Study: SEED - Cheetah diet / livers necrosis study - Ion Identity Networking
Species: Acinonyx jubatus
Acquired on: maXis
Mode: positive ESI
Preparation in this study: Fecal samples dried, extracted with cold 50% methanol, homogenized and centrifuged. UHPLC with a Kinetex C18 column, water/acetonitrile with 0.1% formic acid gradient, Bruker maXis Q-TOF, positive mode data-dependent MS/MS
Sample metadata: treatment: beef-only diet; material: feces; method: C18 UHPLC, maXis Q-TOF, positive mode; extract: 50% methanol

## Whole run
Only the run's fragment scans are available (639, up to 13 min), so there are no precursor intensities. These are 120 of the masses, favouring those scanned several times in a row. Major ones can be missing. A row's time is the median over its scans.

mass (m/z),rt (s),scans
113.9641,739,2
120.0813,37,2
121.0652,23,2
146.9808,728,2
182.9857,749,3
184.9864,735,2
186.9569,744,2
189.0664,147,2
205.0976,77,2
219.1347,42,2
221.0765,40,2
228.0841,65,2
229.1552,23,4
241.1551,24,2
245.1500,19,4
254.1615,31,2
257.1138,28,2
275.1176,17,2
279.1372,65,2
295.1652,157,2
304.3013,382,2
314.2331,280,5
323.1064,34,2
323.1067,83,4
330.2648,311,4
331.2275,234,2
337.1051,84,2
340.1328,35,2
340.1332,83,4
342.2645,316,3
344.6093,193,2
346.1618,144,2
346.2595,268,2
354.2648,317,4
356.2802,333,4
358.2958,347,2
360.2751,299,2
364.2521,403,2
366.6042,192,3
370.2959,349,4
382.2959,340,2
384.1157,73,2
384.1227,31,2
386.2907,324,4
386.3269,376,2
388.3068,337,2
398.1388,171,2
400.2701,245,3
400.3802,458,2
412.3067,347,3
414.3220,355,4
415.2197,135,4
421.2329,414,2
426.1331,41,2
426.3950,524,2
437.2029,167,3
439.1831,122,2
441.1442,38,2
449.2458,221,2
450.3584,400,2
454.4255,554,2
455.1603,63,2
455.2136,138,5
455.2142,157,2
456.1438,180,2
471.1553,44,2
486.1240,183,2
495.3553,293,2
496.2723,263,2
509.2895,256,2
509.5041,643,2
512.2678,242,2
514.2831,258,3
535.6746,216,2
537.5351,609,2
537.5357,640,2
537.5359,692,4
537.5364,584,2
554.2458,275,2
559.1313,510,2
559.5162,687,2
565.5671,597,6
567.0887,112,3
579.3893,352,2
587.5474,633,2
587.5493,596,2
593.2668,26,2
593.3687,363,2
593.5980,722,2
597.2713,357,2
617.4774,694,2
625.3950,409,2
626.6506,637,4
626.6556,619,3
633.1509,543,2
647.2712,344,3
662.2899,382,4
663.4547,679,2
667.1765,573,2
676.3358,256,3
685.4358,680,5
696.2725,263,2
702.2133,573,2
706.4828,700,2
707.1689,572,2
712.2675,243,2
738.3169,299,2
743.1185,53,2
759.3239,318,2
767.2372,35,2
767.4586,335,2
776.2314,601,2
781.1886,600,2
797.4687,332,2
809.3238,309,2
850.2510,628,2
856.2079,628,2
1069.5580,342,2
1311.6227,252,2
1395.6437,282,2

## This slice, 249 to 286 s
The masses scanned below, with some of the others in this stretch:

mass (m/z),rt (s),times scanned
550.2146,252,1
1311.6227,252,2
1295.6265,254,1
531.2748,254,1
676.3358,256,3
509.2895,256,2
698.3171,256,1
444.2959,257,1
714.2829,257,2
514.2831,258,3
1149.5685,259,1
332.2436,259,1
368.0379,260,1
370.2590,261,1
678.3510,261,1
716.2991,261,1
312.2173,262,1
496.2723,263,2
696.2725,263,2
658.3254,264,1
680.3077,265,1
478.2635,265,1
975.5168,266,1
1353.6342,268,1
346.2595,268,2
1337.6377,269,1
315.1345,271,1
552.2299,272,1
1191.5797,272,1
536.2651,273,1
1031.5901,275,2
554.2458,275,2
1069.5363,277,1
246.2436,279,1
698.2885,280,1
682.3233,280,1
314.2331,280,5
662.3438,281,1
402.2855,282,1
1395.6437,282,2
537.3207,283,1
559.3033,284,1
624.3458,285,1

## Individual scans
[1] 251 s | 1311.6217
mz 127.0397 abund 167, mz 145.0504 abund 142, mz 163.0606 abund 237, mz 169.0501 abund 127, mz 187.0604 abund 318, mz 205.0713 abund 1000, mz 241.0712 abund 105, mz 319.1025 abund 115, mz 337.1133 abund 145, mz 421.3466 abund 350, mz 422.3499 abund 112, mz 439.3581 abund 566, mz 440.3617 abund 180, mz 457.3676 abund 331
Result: Ion formula C61H99O30+; adduct and structure open. (p = 0.98)

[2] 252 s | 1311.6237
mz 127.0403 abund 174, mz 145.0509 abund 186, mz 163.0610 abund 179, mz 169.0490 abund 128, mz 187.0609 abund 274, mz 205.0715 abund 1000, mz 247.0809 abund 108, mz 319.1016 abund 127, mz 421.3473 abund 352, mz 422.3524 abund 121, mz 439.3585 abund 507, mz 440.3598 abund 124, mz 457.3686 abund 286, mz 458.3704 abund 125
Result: Ion formula C61H99O30+; adduct and structure open. (p = 0.98)

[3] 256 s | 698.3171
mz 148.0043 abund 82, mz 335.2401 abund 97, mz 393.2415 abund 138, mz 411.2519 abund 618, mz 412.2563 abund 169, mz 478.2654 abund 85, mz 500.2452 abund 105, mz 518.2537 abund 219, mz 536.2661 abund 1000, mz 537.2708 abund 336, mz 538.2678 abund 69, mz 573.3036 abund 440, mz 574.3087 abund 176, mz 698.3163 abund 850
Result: C32H53NNaO12S+; most likely C32H53NO12S as [M+Na]+. No structure assigned. (p = 0.98)

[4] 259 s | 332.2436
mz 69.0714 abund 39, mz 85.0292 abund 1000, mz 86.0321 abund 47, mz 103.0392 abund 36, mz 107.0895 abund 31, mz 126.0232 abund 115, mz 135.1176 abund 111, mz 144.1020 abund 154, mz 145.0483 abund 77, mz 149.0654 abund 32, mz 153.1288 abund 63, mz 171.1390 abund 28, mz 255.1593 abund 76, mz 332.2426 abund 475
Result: [M+H]+ of CAR 10:0;O, C17H33NO5 (rule-based lipid annotation).

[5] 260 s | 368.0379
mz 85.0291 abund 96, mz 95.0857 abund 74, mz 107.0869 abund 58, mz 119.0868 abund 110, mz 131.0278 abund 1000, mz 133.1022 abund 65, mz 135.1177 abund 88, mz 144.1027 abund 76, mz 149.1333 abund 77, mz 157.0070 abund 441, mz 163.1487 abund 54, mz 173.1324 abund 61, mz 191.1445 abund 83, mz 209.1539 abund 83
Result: C14H14N3O5S2+; most likely C14H13N3O5S2 as [M+H]+. No structure assigned. (p = 0.98).
Possible structures for C14H13N3O5S2 [M+H]+ (probability):
5'-hydroxymethyl-5'-desmethylmeloxicam, CN1C(C(=O)Nc2ncc(CO)s2)=C(O)c2ccccc2S1(=O)=O (39%)
CN1C(C(=O)Nc2ncc(CO)s2)C(=O)c2ccccc2S1(=O)=O (in silico) (7%)
COC1=C(C(=O)Nc2ncc(CO)s2)NS(=O)(=O)c2ccccc21 (in silico) (3%)
something else (51%)

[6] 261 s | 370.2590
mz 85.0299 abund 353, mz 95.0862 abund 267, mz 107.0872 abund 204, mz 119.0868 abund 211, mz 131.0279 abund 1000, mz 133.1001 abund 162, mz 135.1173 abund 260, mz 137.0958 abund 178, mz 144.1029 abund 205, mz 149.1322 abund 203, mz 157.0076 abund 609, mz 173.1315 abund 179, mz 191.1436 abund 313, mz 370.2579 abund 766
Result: Ion formula C20H36NO5+; adduct and structure open. A better scan would help confirm this.

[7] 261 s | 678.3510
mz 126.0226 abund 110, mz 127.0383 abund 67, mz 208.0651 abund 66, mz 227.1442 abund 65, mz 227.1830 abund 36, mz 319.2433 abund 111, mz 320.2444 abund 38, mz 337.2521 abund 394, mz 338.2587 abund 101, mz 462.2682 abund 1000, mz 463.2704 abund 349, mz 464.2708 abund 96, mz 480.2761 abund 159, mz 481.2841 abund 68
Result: C32H56NO12S+; most likely C32H55NO12S as [M+H]+. No structure assigned. (p = 0.95). Likely class: Steroids and steroid derivatives.
Possible structures for C32H55NO12S [M+H]+ (probability):
CC(CCC(=O)NCCS(=O)(=O)O)C1CCC2C3C(O)CC4CC(OC5OC(CO)C(O)C(O)C5O)CCC4(C)C3CC(O)C12C (43%)
something else (57%)

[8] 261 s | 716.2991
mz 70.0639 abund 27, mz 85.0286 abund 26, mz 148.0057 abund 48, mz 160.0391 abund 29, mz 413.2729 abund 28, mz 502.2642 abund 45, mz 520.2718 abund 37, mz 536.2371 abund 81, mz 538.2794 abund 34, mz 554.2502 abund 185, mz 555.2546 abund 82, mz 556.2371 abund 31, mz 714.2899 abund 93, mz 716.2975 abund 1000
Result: Mass differences fit C6H12O6 to 536.2371. Fragments with one fitting formula: 85.0286 C4H5O2+. No formula scored well. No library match.

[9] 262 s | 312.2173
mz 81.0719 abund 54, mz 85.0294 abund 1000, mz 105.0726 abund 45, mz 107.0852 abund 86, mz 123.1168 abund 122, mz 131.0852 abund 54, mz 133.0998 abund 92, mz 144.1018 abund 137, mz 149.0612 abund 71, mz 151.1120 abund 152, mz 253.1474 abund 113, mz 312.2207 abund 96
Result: Ion formula C17H30NO4+; adduct and structure open. (p = 1.00)

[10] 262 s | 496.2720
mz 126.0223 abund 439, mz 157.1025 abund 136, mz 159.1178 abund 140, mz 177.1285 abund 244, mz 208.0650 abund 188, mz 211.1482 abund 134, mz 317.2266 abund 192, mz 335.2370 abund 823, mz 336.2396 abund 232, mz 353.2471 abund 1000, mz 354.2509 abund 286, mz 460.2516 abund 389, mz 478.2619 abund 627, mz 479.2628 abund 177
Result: C26H42NO6S+; most likely C26H41NO6S as [M+H]+. No structure assigned. (p = 0.86).
Possible structures for C26H41NO6S [M+H]+ (probability):
CC(CCC(=O)NCCS(=O)(=O)O)C1CCC2C3C(O)CC4=CC(=O)CCC4(C)C3CCC12C (17%)
CC(CCC(=O)NCCS(=O)(=O)O)C1CCC2C3CCC4CC(=O)CCC4(C)C3=CC(O)C12C (in silico) (4%)
something else (79%)

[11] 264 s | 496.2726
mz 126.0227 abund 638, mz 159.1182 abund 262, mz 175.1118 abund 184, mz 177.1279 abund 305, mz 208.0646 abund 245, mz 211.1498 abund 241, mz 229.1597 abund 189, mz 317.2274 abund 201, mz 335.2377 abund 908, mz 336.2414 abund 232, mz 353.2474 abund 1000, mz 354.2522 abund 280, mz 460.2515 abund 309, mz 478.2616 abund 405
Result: C26H42NO6S+; most likely C26H41NO6S as [M+H]+. No structure assigned. (p = 0.77). Likely class: Steroids and steroid derivatives.
Possible structures for C26H41NO6S [M+H]+ (probability):
CC(CCC(=O)NCCS(=O)(=O)O)C1CCC2C3CCC4CC(=O)CCC4(C)C3=CC(O)C12C (in silico) (12%)
CC(CCC(=O)NCCS(=O)(=O)O)C1CCC2C3CC(O)C4=CC(=O)CCC4(C)C3CCC12C (in silico) (4%)
something else (84%)

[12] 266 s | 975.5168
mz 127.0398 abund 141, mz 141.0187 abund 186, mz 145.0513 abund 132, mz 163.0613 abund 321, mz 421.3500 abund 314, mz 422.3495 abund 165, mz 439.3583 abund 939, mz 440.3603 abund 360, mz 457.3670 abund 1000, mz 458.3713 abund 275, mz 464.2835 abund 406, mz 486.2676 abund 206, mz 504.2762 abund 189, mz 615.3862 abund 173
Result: C48H79O20+; most likely C48H78O20 as [M+H]+. No structure assigned. (p = 0.92)

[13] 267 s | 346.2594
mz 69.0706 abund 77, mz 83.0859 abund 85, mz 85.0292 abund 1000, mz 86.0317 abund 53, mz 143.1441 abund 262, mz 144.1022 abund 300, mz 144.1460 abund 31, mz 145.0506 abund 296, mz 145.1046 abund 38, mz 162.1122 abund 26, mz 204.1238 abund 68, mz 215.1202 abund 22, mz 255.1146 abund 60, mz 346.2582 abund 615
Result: [M+H]+ of CAR 11:0;O, C18H35NO5 (rule-based lipid annotation).

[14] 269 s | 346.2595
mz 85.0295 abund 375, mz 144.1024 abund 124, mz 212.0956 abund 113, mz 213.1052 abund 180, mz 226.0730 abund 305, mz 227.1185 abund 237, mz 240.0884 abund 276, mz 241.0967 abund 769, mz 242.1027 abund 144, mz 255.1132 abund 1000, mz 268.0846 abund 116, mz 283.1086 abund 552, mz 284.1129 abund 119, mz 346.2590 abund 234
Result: Ion formula probably C18H36NO5+. A better scan would help confirm this. Much of the strong signal is not assigned to this ion.

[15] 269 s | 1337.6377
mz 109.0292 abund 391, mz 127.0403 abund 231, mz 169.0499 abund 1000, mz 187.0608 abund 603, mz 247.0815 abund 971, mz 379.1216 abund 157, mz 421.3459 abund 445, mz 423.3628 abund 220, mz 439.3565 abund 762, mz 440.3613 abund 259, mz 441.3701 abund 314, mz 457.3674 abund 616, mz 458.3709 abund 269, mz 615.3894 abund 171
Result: C63H101O30+; most likely C63H100O30 as [M+H]+. No structure assigned. (p = 0.86)

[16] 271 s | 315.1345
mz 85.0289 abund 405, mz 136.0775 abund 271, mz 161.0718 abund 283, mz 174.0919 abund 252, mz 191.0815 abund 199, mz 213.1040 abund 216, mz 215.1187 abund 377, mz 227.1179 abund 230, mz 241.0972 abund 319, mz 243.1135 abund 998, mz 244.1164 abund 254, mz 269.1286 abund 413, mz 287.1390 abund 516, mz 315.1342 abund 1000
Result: Ion formula C17H19N2O4+; adduct and structure open. (p = 0.98)

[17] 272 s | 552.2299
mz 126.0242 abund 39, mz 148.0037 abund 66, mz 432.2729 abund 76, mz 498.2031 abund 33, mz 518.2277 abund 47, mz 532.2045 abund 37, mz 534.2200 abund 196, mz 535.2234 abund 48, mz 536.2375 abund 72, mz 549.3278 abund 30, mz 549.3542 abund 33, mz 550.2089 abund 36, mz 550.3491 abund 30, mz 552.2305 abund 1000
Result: Mass differences fit H2O to 534.2200. No formula scored well. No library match.

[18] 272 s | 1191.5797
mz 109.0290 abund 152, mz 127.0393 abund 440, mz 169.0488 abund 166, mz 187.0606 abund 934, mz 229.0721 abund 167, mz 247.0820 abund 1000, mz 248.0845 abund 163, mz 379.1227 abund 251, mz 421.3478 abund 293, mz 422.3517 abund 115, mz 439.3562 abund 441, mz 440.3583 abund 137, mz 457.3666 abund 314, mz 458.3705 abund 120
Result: Ion formula C57H91O26+; adduct and structure open. (p = 0.98) Likely class: Organooxygen compounds.

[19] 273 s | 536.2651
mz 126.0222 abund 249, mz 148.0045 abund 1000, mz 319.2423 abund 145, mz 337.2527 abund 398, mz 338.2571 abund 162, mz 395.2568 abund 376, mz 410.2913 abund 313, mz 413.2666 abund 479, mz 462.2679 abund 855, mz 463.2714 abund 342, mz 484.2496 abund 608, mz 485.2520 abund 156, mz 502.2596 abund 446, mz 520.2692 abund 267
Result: [M+Na]+ of C26H43NO7S; a weak lead is CC(CCC(=O)NCCS(=O)(=O)O)C1CCC2C3C(O)CC4CC(O)CCC4(C)C3CC(=O)C12C or something close to it. (p = 0.58)

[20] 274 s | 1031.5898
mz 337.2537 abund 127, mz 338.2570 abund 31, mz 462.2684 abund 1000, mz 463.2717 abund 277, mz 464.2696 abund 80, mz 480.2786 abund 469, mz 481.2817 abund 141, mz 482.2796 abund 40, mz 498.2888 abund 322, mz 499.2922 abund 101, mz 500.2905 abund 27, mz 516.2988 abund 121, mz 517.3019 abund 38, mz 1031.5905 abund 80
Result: Ion formula C52H91N2O14S2+; adduct and structure open. (p = 1.00)

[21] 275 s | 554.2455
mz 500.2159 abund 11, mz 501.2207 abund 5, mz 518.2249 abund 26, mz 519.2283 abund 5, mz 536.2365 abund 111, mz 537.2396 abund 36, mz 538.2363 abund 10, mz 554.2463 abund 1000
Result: Formula only (level 4): ion C26H30F2N9O3+; adduct uncertain.

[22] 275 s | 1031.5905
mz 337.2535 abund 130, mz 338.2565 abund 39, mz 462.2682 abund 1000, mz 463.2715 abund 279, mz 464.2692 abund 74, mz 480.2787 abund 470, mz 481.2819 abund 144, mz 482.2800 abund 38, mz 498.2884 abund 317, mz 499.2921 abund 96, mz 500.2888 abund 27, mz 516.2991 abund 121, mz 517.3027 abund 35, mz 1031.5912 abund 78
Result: Ion formula C52H91N2O14S2+; adduct and structure open. (p = 1.00)

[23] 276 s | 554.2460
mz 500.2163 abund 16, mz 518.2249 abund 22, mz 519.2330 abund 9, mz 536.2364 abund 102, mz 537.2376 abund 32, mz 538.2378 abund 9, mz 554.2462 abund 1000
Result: Mass differences fit H2O to 536.2364, 2 H2O to 518.2249, 3 H2O to 500.2163. No formula scored well. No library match.

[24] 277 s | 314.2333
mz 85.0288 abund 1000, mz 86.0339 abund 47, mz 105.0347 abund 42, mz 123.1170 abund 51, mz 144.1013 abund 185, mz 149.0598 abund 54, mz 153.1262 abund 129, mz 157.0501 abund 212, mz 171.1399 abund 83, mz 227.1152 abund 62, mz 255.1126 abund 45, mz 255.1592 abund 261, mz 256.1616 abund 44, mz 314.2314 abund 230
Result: Level 3: CAR 10:1 | C17H31NO4 | [M+H]+.

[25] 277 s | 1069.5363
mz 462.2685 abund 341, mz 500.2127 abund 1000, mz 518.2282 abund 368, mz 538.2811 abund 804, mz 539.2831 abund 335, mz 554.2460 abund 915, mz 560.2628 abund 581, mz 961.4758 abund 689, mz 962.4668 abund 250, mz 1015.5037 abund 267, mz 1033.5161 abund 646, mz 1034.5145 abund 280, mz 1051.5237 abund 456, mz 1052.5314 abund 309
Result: Mass differences fit H2O to 1051.5237, 2 H2O to 1033.5161, 3 H2O to 1015.5037. No formula scored well. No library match.

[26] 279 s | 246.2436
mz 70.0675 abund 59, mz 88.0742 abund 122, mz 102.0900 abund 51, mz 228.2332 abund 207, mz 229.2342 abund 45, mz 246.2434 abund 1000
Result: Mass differences fit H2O to 228.2332. Ion formula C14H32NO2+; adduct and structure open. A better scan would help confirm this.

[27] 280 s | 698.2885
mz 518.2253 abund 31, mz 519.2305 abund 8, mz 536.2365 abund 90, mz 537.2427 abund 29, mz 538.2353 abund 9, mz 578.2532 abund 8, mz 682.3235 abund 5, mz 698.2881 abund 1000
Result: Mass differences fit C6H10O5 to 536.2365, C6H12O6 to 518.2253. No formula scored well. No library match.

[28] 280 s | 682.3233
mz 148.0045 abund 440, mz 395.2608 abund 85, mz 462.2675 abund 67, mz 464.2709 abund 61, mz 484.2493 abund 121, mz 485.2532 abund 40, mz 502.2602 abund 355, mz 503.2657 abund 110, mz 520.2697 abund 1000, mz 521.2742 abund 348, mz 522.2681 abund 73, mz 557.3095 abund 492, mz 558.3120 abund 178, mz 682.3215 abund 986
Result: Mass differences fit C6H10O5 to 520.2697, C6H12O6 to 502.2602. C32H53NNaO11S+; most likely C32H53NO11S as [M+Na]+. No structure assigned. (p = 0.89).
Possible structures for C32H53NO11S [M+Na]+ (probability):
CC(CCC(=O)NCCS(=O)(=O)O)C1CCC2C3C(=O)CC4CC(OC5OC(CO)C(O)C(O)C5O)CCC4(C)C3CCC12C (in silico) (14%)
CC(CCC(=O)NCCS(=O)(=O)O)C1CCC2C3C(OC4OC(CO)C(O)C(O)C4O)CC4CC(=O)CCC4(C)C3CCC12C (in silico) (4%)
something else (82%)

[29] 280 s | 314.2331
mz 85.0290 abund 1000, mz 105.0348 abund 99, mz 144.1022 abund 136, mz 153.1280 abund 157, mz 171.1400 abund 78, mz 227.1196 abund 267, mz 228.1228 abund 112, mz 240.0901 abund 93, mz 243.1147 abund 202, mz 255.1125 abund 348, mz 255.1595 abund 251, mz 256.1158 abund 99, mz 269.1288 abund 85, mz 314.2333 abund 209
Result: acylcarnitine; CAR 10:1; C17H31NO4; [M+H]+.

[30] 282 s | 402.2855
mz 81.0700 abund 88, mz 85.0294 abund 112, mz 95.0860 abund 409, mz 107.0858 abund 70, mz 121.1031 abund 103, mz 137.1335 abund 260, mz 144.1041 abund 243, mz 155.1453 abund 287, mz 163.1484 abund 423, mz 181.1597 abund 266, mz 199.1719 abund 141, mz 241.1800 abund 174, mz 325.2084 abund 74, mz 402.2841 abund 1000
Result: Ion formula C21H40NO6+; adduct and structure open. (p = 0.96)

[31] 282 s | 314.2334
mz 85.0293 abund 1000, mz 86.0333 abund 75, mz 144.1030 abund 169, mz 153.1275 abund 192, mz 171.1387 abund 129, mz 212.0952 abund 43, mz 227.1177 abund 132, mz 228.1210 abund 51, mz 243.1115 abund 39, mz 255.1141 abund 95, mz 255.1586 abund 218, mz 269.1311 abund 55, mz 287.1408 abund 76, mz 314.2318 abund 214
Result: [M+H]+ of CAR 10:1, C17H31NO4 (rule-based lipid annotation). Double-bond position and branching are not determined.

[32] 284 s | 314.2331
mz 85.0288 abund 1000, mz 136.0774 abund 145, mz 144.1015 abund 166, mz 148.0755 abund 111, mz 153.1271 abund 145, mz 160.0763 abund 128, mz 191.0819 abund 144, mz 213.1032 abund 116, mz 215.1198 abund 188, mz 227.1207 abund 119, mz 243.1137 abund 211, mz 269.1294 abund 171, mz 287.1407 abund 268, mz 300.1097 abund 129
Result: Level 3: CAR 10:1 | C17H31NO4 | [M+H]+.

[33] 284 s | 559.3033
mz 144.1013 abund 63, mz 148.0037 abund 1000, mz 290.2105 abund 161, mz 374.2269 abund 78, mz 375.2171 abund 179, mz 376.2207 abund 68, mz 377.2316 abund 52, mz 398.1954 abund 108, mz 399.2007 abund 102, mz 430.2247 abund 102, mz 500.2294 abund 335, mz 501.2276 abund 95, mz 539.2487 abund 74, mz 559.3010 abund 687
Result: C25H48N2NaO8S+; most likely C25H48N2O8S as [M+Na]+. No structure assigned. (p = 0.92).
Possible structures for C25H48N2O8S [M+Na]+ (probability):
C[N+](C)(C)CC(CC(=O)[O-])OC(=O)CCCCCCCCCCCCCCC(=O)NCCS(=O)(=O)O (in silico) (22%)
something else (78%)

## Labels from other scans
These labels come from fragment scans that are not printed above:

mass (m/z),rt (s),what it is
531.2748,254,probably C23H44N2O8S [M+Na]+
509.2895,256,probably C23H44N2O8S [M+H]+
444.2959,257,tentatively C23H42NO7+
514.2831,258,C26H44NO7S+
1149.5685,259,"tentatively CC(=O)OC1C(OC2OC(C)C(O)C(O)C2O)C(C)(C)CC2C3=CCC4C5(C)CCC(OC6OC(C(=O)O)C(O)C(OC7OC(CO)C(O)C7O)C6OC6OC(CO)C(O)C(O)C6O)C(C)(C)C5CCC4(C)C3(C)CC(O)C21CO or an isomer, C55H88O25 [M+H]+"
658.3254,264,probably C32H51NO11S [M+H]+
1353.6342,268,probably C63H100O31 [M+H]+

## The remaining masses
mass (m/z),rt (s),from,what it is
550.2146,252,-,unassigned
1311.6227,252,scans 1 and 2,C61H99O30+
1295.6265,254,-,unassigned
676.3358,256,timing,probably [M+H]+ of the molecule that gives 698.3171 (C32H53NO12S)
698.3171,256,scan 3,probably C32H53NO12S [M+Na]+
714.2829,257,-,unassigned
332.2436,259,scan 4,"CAR 10:0;O, C17H33NO5 [M+H]+"
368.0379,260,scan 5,probably C14H13N3O5S2 [M+H]+
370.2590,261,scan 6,probably C20H36NO5+
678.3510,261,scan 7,probably C32H55NO12S [M+H]+
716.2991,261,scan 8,unassigned
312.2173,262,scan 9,C17H30NO4+
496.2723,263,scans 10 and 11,probably C26H41NO6S [M+H]+
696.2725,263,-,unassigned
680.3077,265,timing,probably [M+Na]+ of the molecule that gives 658.3254 (C32H51NO11S)
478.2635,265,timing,probably [M+H-H2O]+ of the molecule that gives 496.2723 (C26H41NO6S)
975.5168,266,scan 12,probably C48H78O20 [M+H]+
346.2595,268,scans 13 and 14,"CAR 11:0;O, C18H35NO5 [M+H]+"
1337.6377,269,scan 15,probably C63H100O30 [M+H]+
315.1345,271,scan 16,C17H19N2O4+
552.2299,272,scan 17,unassigned
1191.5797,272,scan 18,C57H91O26+
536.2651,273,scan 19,"tentatively CC(CCC(=O)NCCS(=O)(=O)O)C1CCC2C3C(O)CC4CC(O)CCC4(C)C3CC(=O)C12C or an isomer, C26H43NO7S [M+Na]+"
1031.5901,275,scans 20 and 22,C52H91N2O14S2+
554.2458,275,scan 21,C26H30F2N9O3+
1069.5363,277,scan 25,unassigned
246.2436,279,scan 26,probably C14H32NO2+
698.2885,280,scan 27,unassigned
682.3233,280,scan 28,probably C32H53NO11S [M+Na]+
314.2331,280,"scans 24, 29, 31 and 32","CAR 10:1, C17H31NO4 [M+H]+"
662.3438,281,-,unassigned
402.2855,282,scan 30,C21H40NO6+
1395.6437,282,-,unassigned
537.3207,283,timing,probably [M+H]+ of the molecule that gives 559.3033 (C25H48N2O8S)
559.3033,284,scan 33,probably C25H48N2O8S [M+Na]+
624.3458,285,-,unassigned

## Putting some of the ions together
- At 256 s, 2 masses probably come from one molecule, C32H53NO12S: 698.3171 [M+Na]+ and 676.3358 [M+H]+.
- At 263 s, 2 masses probably come from one molecule, C26H41NO6S: 496.2723 [M+H]+ and 478.2635 [M+H-H2O]+.
- At 264 s, 2 masses probably come from one molecule, C32H51NO11S: 658.3254 [M+H]+ and 680.3077 [M+Na]+.
- At 284 s, 2 masses probably come from one molecule, C25H48N2O8S: 559.3033 [M+Na]+ and 537.3207 [M+H]+.